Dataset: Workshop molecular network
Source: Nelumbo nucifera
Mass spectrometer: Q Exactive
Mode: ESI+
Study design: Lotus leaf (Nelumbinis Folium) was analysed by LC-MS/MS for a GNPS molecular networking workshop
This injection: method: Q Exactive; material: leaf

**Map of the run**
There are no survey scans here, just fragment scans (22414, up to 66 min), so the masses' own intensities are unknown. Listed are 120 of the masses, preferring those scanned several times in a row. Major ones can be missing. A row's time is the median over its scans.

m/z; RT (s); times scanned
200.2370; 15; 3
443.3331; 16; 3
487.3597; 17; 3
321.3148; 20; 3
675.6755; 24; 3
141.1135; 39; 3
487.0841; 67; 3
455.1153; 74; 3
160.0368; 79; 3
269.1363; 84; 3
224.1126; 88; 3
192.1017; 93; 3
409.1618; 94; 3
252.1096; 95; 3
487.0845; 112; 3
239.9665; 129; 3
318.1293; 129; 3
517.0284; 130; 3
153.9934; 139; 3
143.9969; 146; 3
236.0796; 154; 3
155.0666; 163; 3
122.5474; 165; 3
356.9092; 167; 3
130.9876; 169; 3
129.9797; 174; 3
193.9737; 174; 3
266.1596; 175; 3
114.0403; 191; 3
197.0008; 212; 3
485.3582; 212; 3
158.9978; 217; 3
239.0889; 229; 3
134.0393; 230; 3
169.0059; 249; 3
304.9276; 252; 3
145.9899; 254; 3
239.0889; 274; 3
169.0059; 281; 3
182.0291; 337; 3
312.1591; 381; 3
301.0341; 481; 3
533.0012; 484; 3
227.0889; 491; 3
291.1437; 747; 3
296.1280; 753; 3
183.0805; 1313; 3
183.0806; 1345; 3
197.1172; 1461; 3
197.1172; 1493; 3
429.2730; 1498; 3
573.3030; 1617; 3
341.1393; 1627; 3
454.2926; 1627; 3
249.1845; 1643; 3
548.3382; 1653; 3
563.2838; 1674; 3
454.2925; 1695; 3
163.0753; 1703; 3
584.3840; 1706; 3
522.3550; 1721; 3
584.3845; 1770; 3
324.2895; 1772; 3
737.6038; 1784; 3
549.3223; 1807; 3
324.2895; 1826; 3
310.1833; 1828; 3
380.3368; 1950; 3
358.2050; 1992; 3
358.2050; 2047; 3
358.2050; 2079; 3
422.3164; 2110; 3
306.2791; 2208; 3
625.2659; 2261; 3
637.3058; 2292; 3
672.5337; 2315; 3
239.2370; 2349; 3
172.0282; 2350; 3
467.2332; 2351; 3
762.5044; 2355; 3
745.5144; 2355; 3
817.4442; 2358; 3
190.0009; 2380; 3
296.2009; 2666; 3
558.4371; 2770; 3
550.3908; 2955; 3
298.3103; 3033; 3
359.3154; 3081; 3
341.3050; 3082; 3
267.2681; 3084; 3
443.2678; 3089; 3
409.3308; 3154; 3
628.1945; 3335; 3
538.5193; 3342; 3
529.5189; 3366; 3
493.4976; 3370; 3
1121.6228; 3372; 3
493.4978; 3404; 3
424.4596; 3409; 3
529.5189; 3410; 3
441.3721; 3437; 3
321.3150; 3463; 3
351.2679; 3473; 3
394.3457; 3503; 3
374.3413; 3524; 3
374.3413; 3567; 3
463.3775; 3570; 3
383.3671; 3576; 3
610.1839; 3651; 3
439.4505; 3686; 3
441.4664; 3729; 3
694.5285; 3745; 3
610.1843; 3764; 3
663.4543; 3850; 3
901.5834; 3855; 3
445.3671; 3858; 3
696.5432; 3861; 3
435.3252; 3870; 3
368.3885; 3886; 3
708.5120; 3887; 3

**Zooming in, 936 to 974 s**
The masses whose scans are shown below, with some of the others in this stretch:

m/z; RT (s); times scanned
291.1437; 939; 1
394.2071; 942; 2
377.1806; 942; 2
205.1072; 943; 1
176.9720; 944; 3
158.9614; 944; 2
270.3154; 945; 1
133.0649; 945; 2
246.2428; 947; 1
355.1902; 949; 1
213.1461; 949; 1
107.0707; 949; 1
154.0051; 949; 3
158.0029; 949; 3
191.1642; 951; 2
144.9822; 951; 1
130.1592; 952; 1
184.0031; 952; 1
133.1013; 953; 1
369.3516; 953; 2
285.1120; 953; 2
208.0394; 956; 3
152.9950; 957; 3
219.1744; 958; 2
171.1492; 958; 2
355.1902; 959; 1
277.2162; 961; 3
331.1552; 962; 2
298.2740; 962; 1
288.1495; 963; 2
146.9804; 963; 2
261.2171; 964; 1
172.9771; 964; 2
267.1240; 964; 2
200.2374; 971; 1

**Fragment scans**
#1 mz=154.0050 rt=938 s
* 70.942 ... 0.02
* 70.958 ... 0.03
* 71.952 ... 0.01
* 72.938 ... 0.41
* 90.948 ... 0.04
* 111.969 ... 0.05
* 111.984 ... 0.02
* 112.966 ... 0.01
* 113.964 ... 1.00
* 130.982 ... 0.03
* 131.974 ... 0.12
Reads as inorganic or metal-containing ion.

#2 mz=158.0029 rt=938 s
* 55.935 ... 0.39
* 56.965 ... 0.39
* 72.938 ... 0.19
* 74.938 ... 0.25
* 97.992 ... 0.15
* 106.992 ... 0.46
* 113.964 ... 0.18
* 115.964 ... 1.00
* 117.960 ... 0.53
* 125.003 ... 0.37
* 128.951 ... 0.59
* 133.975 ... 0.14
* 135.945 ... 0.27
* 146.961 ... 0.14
Reads as inorganic or metal-containing ion.

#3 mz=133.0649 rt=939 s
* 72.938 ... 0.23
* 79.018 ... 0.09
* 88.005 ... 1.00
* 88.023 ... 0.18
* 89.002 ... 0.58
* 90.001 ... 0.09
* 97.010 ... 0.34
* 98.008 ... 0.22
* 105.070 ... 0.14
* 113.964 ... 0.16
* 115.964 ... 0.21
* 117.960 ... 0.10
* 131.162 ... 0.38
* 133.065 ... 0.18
Ion formula probably C9H9O+. This spectrum alone may not be enough to confirm it. Much of the strong signal is not assigned to this ion.

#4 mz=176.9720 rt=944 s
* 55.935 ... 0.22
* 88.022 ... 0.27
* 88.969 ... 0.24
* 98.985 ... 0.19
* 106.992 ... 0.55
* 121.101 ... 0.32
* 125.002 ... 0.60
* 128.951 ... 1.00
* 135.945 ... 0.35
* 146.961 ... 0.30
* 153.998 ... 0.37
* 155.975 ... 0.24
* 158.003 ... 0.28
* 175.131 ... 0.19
Neutral losses: CH2O to 146.961.

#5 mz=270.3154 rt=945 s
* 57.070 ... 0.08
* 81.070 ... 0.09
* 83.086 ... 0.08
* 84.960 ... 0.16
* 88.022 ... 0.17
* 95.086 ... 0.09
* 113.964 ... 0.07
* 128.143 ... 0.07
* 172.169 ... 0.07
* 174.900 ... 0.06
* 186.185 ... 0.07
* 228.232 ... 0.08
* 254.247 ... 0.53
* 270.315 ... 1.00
Ion formula probably C18H40N+.

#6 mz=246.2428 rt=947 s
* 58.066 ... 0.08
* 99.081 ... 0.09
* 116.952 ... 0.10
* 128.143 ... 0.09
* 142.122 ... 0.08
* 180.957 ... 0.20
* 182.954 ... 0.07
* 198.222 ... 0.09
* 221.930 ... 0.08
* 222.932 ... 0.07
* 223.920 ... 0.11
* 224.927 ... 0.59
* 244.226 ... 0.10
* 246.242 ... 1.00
Ion formula probably C14H32NO2+.

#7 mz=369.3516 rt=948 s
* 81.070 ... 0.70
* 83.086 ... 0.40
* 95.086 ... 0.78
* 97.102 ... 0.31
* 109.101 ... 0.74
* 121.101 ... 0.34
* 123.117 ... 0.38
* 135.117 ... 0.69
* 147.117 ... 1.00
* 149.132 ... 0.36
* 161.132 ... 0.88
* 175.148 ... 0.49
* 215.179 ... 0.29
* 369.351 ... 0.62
Ion formula C27H45+; adduct and structure open. Likely class: Steroids and steroid derivatives.
Peak formulas, by exact mass:
- m/z 81.070 C6H9+
- m/z 83.086 C6H11+
- m/z 95.086 C7H11+
- m/z 97.102 C7H13+
- m/z 109.101 C8H13+
- m/z 121.101 C9H13+
- m/z 123.117 C9H15+
- m/z 135.117 C10H15+
- m/z 147.117 C11H15+
- m/z 149.132 C11H17+
- m/z 161.132 C12H17+
- m/z 175.148 C13H19+
- m/z 215.179 C16H23+
- m/z 369.351 C27H45+ precursor

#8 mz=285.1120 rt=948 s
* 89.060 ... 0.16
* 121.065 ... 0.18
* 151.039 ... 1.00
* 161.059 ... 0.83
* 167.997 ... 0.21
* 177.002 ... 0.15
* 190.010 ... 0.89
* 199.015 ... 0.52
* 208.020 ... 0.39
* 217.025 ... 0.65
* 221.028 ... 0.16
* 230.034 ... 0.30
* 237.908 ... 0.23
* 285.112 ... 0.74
C17H17O4+; most likely C17H16O4 as [M+H]+. No structure assigned. Much of the strong signal is not assigned to this ion.

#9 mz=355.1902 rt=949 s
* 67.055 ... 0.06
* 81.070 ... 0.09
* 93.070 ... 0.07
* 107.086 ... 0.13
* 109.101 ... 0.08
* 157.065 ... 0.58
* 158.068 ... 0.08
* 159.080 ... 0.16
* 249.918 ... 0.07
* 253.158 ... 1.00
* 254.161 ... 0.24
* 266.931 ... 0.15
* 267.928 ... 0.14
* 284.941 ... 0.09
C22H27O4+; most likely C22H26O4 as [M+H]+. No structure assigned. Likely class: Steroids and steroid derivatives.
Ranked candidates for C22H26O4 [M+H]+:
- CC(=O)Oc1ccc2c(c1)CCC1C2=CCC2(C)C(OC(C)=O)CCC12 (0.36)
- something else (0.64)
Peak formulas, by exact mass:
- m/z 67.055 C5H7+
- m/z 81.070 C6H9+
- m/z 93.070 C7H9+
- m/z 107.086 C8H11+
- m/z 109.101 C8H13+
- m/z 157.065 C11H9O+
- m/z 159.080 C11H11O+
- m/z 253.158 C18H21O+

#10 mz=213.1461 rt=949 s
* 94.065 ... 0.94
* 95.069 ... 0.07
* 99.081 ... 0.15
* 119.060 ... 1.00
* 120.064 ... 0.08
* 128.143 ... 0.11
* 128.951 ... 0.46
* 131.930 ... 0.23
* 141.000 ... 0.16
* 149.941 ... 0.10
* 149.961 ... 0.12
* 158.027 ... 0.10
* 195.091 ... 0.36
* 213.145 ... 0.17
Unknown.

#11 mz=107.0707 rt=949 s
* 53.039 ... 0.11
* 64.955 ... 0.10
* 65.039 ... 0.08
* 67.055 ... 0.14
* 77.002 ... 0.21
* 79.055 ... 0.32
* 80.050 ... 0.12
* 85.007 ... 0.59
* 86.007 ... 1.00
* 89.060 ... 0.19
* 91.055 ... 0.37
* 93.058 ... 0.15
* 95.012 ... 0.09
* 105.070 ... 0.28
Neutral losses: H2O to 89.060, 3 H2O to 53.039. By mass alone: 89.060 C4H9O2+.

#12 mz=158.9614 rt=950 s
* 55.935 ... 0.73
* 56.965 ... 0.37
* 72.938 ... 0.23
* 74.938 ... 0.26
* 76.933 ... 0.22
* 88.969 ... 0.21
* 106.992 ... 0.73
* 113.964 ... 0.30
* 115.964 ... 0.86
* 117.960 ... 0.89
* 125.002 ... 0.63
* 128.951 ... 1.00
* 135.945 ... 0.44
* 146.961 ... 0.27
Reads as salt cluster ion.

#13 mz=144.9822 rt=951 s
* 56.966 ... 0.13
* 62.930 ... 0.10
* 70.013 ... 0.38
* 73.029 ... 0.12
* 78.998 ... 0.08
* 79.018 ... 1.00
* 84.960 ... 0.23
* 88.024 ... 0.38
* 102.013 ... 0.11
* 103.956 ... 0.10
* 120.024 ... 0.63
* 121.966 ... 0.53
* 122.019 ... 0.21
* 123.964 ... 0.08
Neutral losses: C2H4O2 to 84.960.

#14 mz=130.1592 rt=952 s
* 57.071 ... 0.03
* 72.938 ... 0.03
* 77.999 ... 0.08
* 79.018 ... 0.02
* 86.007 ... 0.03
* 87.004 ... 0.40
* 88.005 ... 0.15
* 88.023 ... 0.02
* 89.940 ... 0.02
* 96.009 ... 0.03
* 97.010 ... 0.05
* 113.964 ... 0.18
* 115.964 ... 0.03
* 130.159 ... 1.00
Ion formula probably C8H20N+. This scan alone may not settle the call.

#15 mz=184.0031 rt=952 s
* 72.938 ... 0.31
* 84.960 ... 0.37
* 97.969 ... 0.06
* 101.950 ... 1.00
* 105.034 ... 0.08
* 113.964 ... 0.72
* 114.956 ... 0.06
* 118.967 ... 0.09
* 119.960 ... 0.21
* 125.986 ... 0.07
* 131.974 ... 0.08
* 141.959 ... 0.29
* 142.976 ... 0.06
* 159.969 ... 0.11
Reads as inorganic or metal-containing ion.

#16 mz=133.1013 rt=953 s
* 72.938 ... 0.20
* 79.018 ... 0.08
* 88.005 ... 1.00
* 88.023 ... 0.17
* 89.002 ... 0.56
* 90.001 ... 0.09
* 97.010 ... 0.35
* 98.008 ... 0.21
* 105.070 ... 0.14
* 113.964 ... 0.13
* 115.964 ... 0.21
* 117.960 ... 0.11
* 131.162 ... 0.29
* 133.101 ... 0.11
Ion formula probably C10H13+. This spectrum alone may not be enough to confirm it. Much of the strong signal is not assigned to this ion.

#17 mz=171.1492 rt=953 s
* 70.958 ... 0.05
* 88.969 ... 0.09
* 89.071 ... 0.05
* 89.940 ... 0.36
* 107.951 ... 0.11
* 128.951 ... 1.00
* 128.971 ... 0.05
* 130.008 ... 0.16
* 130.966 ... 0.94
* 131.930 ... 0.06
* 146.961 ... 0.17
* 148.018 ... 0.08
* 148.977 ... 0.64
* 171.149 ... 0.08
Ion formula probably C9H19N2O+. This spectrum alone may not be enough to confirm it. Much of the strong signal is not assigned to this ion.

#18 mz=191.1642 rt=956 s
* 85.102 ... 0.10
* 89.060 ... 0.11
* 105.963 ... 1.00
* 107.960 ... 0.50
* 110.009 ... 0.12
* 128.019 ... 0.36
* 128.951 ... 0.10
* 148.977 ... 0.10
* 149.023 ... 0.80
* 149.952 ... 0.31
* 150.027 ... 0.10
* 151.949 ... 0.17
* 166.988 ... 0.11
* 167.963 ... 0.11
Ion formula probably C10H23O3+. This spectrum alone may not be enough to confirm it. Much of the strong signal is not assigned to this ion.

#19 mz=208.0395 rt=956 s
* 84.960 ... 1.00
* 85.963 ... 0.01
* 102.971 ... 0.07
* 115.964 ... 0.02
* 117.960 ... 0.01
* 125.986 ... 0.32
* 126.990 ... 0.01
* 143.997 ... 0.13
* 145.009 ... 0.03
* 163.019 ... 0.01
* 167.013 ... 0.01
Reads as calcium adduct ion (CaC7H10N3O2+).

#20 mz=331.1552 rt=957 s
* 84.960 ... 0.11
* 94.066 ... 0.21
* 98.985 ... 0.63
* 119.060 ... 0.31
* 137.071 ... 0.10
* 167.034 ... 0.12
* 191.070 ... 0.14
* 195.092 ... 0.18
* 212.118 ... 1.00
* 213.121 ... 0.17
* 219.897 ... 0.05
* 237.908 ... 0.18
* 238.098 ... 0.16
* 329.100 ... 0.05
Ion formula probably C20H19N4O+. Likely class: Benzene and substituted derivatives.
Ranked candidates for C20H18N4O [M+H]+:
- 1-(N,N'-diphenylcarbamimidoyl)-3-phenylurea, O=C(NC(=Nc1ccccc1)Nc1ccccc1)Nc1ccccc1 (0.33)
- something else (0.67)
Peak formulas, by exact mass:
- m/z 94.066 C6H8N+
- m/z 119.060 C7H7N2+
- m/z 137.071 C7H9N2O+
- m/z 195.092 C13H11N2+
- m/z 212.118 C13H14N3+
- m/z 238.098 C14H12N3O+ (loss of C6H7N)

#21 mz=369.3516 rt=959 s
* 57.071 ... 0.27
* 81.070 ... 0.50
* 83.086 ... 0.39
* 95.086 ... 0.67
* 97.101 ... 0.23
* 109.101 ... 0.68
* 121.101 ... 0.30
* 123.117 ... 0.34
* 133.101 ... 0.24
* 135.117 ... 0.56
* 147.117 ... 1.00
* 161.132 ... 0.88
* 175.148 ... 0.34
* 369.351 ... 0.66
Ion formula C27H45+; adduct and structure open. Likely class: Steroids and steroid derivatives.
Peak formulas, by exact mass:
- m/z 57.071 C4H9+
- m/z 81.070 C6H9+
- m/z 83.086 C6H11+
- m/z 95.086 C7H11+
- m/z 97.101 C7H13+
- m/z 109.101 C8H13+
- m/z 121.101 C9H13+
- m/z 123.117 C9H15+
- m/z 133.101 C10H13+
- m/z 135.117 C10H15+
- m/z 147.117 C11H15+
- m/z 161.132 C12H17+
- m/z 175.148 C13H19+
- m/z 369.351 C27H45+ precursor

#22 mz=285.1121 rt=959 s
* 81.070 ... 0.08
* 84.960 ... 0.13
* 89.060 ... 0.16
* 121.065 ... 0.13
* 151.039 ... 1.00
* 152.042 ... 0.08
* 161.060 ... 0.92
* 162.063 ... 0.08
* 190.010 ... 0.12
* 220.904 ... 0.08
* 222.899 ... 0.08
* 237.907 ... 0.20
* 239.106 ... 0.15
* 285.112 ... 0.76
C17H17O4+; most likely C17H16O4 as [M+H]+. No structure assigned.
Ranked candidates for C17H16O4 [M+H]+:
- Isoliquiritigenin 4,4'-dimethyl ether, COc1ccc(C=CC(=O)c2ccc(OC)cc2O)cc1 (0.06)
- COc1ccc(C2CC(=O)c3ccc(OC)cc3O2)cc1 (0.04)
- something else (0.90)
Peak formulas, by exact mass:
- m/z 81.070 C6H9+
- m/z 121.065 C8H9O+
- m/z 151.039 C8H7O3+
- m/z 161.060 C10H9O2+
- m/z 239.106 C16H15O2+ (loss of CH2O2)
- m/z 285.112 C17H17O4+ precursor

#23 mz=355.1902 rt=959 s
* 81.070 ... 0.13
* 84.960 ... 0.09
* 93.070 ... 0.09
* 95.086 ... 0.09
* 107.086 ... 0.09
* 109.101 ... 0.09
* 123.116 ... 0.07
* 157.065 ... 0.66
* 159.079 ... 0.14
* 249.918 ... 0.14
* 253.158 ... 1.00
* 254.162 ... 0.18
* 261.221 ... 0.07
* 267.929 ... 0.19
C22H27O4+; most likely C22H26O4 as [M+H]+. No structure assigned. Likely class: Steroids and steroid derivatives.
Ranked candidates for C22H26O4 [M+H]+:
- CC(=O)Oc1ccc2c(c1)CCC1C2=CCC2(C)C(OC(C)=O)CCC12 (0.36)
- something else (0.64)
Peak formulas, by exact mass:
- m/z 81.070 C6H9+
- m/z 93.070 C7H9+
- m/z 95.086 C7H11+
- m/z 107.086 C8H11+
- m/z 109.101 C8H13+
- m/z 123.116 C9H15+
- m/z 157.065 C11H9O+
- m/z 253.158 C18H21O+

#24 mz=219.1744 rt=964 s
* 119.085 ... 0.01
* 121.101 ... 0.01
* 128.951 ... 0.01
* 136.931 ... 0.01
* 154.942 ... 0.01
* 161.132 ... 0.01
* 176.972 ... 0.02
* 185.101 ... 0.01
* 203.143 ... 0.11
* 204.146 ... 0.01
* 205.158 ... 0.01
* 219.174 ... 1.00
Ion formula C15H23O+; adduct and structure open.
Ranked candidates for C15H24O2 [M+H-H2O]+:
- 3,5-Di-tert-butyl-4-hydroxybenzyl alcohol, CC(C)(C)c1cc(CO)cc(C(C)(C)C)c1O (0.29)
- 2,6-di-tert-butyl-4-methoxyphenol, COc1cc(C(C)(C)C)c(O)c(C(C)(C)C)c1 (0.05)
- something else (0.66)
Peak formulas, by exact mass:
- m/z 119.085 C9H11+
- m/z 121.101 C9H13+ (loss of C6H10O)
- m/z 161.132 C12H17+ (loss of C3H6O)
- m/z 203.143 C14H19O+ (loss of CH4)
- m/z 219.174 C15H23O+ precursor

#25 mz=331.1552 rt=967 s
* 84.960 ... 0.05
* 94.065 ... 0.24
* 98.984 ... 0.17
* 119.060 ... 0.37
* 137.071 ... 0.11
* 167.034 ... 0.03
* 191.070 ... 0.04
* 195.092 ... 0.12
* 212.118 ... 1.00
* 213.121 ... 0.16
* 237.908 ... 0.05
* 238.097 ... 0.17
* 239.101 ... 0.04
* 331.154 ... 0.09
Ion formula probably C20H19N4O+. Likely class: Benzene and substituted derivatives.
Ranked candidates for C20H18N4O [M+H]+:
- 1-(N,N'-diphenylcarbamimidoyl)-3-phenylurea, O=C(NC(=Nc1ccccc1)Nc1ccccc1)Nc1ccccc1 (0.34)
- something else (0.66)
Peak formulas, by exact mass:
- m/z 94.065 C6H8N+
- m/z 119.060 C7H7N2+
- m/z 137.071 C7H9N2O+
- m/z 195.092 C13H11N2+
- m/z 212.118 C13H14N3+
- m/z 238.097 C14H12N3O+ (loss of C6H7N)
- m/z 331.154 C20H19N4O+ precursor

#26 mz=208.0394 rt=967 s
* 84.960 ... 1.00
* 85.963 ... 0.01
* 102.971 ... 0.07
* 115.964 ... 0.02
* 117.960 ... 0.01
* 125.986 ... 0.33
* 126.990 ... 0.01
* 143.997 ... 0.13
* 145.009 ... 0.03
Reads as inorganic or metal-containing ion.

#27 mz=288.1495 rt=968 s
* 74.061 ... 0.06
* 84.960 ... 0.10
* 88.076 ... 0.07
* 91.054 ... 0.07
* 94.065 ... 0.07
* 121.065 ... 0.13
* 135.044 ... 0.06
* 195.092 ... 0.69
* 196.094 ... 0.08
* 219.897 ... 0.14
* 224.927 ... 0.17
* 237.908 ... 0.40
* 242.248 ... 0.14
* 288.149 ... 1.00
C19H18N3+; most likely C19H17N3 as [M+H]+. No structure assigned.

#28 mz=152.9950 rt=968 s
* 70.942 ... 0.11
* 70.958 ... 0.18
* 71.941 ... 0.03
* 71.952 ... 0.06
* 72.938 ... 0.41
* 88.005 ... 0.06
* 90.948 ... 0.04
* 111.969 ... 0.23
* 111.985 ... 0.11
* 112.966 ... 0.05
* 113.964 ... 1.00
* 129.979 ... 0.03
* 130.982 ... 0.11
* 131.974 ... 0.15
Reads as inorganic or metal-containing ion.

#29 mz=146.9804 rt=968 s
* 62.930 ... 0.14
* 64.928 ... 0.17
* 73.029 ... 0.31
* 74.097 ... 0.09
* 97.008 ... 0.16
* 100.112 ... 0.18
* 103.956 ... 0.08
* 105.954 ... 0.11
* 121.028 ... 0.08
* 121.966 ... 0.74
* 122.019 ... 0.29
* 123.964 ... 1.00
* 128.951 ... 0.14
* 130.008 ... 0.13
Not annotated.

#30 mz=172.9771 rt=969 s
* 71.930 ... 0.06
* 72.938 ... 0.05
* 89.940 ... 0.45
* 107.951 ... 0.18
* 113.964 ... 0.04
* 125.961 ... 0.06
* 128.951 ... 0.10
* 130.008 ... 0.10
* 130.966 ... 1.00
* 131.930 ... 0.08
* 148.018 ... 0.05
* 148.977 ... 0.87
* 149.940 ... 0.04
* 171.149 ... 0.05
Reads as inorganic or metal-containing ion.

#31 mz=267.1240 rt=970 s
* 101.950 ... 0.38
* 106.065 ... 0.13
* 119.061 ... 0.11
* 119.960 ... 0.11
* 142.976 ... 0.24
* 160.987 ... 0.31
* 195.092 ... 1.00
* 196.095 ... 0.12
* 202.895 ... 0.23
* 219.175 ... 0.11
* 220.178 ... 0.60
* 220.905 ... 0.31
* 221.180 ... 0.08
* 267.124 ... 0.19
By mass alone: 119.061 C7H7N2+, 106.065 C7H8N+.

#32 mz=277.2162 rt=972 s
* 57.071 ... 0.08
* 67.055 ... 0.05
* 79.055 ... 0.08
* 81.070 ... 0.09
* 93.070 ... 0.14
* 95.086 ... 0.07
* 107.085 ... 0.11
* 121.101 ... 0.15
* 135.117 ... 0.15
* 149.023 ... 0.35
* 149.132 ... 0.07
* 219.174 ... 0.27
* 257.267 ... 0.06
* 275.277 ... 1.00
Ion formula C18H29O2+; adduct and structure open. Much of the strong signal is not assigned to this ion.

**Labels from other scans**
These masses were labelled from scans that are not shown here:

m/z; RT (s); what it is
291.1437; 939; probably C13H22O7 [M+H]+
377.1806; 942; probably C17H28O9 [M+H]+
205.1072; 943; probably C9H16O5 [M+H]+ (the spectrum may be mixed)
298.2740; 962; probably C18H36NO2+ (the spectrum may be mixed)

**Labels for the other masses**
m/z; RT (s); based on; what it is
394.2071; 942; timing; probably [M+NH4]+ of the molecule that gives 377.1806 (C17H28O9)
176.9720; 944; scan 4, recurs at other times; unknown (perhaps background, or a peak's tail)
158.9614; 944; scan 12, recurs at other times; probably a salt cluster ion (perhaps background, or a peak's tail)
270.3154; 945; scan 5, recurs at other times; tentatively C18H40N+ (perhaps background, or a peak's tail)
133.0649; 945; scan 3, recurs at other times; tentatively C9H9O+ (the spectrum may be mixed) (perhaps background, or a peak's tail)
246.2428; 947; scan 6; tentatively C14H32NO2+
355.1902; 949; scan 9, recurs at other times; probably C22H26O4 [M+H]+ (perhaps background, or a peak's tail)
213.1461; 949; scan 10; unknown
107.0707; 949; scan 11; unknown
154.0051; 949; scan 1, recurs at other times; probably an inorganic or metal-containing ion (perhaps background, or a peak's tail)
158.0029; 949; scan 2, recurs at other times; probably an inorganic or metal-containing ion (perhaps background, or a peak's tail)
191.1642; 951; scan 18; tentatively C10H23O3+ (the spectrum may be mixed)
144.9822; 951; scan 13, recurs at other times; unknown (perhaps background, or a peak's tail)
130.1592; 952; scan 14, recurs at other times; tentatively C8H20N+ (perhaps background, or a peak's tail)
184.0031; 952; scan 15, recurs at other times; probably an inorganic or metal-containing ion (perhaps background, or a peak's tail)
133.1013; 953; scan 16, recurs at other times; tentatively C10H13+ (the spectrum may be mixed) (perhaps background, or a peak's tail)
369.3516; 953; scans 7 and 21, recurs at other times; C27H45+ (perhaps background, or a peak's tail)
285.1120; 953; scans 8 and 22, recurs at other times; probably C17H16O4 [M+H]+ (the spectrum may be mixed) (perhaps background, or a peak's tail)
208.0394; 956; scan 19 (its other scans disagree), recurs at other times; probably a calcium adduct ion (perhaps background, or a peak's tail)
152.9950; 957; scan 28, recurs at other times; probably an inorganic or metal-containing ion (perhaps background, or a peak's tail)
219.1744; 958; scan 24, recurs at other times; C15H23O+ (perhaps background, or a peak's tail)
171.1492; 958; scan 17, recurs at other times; tentatively C9H19N2O+ (the spectrum may be mixed) (perhaps background, or a peak's tail)
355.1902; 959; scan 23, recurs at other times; probably C22H26O4 [M+H]+ (perhaps background, or a peak's tail)
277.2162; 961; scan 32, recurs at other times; probably C18H29O2+ (the spectrum may be mixed) (perhaps background, or a peak's tail)
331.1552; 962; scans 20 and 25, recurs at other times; tentatively C20H19N4O+ (perhaps background, or a peak's tail)
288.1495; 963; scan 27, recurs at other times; probably C19H17N3 [M+H]+ (perhaps background, or a peak's tail)
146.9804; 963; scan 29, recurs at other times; unknown (perhaps background, or a peak's tail)
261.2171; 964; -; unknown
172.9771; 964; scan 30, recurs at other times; probably an inorganic or metal-containing ion (perhaps background, or a peak's tail)
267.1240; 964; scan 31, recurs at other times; unknown (perhaps background, or a peak's tail)
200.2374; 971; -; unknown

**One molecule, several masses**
- At 942 s, 2 masses probably come from one molecule, C17H28O9: 377.1806 [M+H]+ and 394.2071 [M+NH4]+.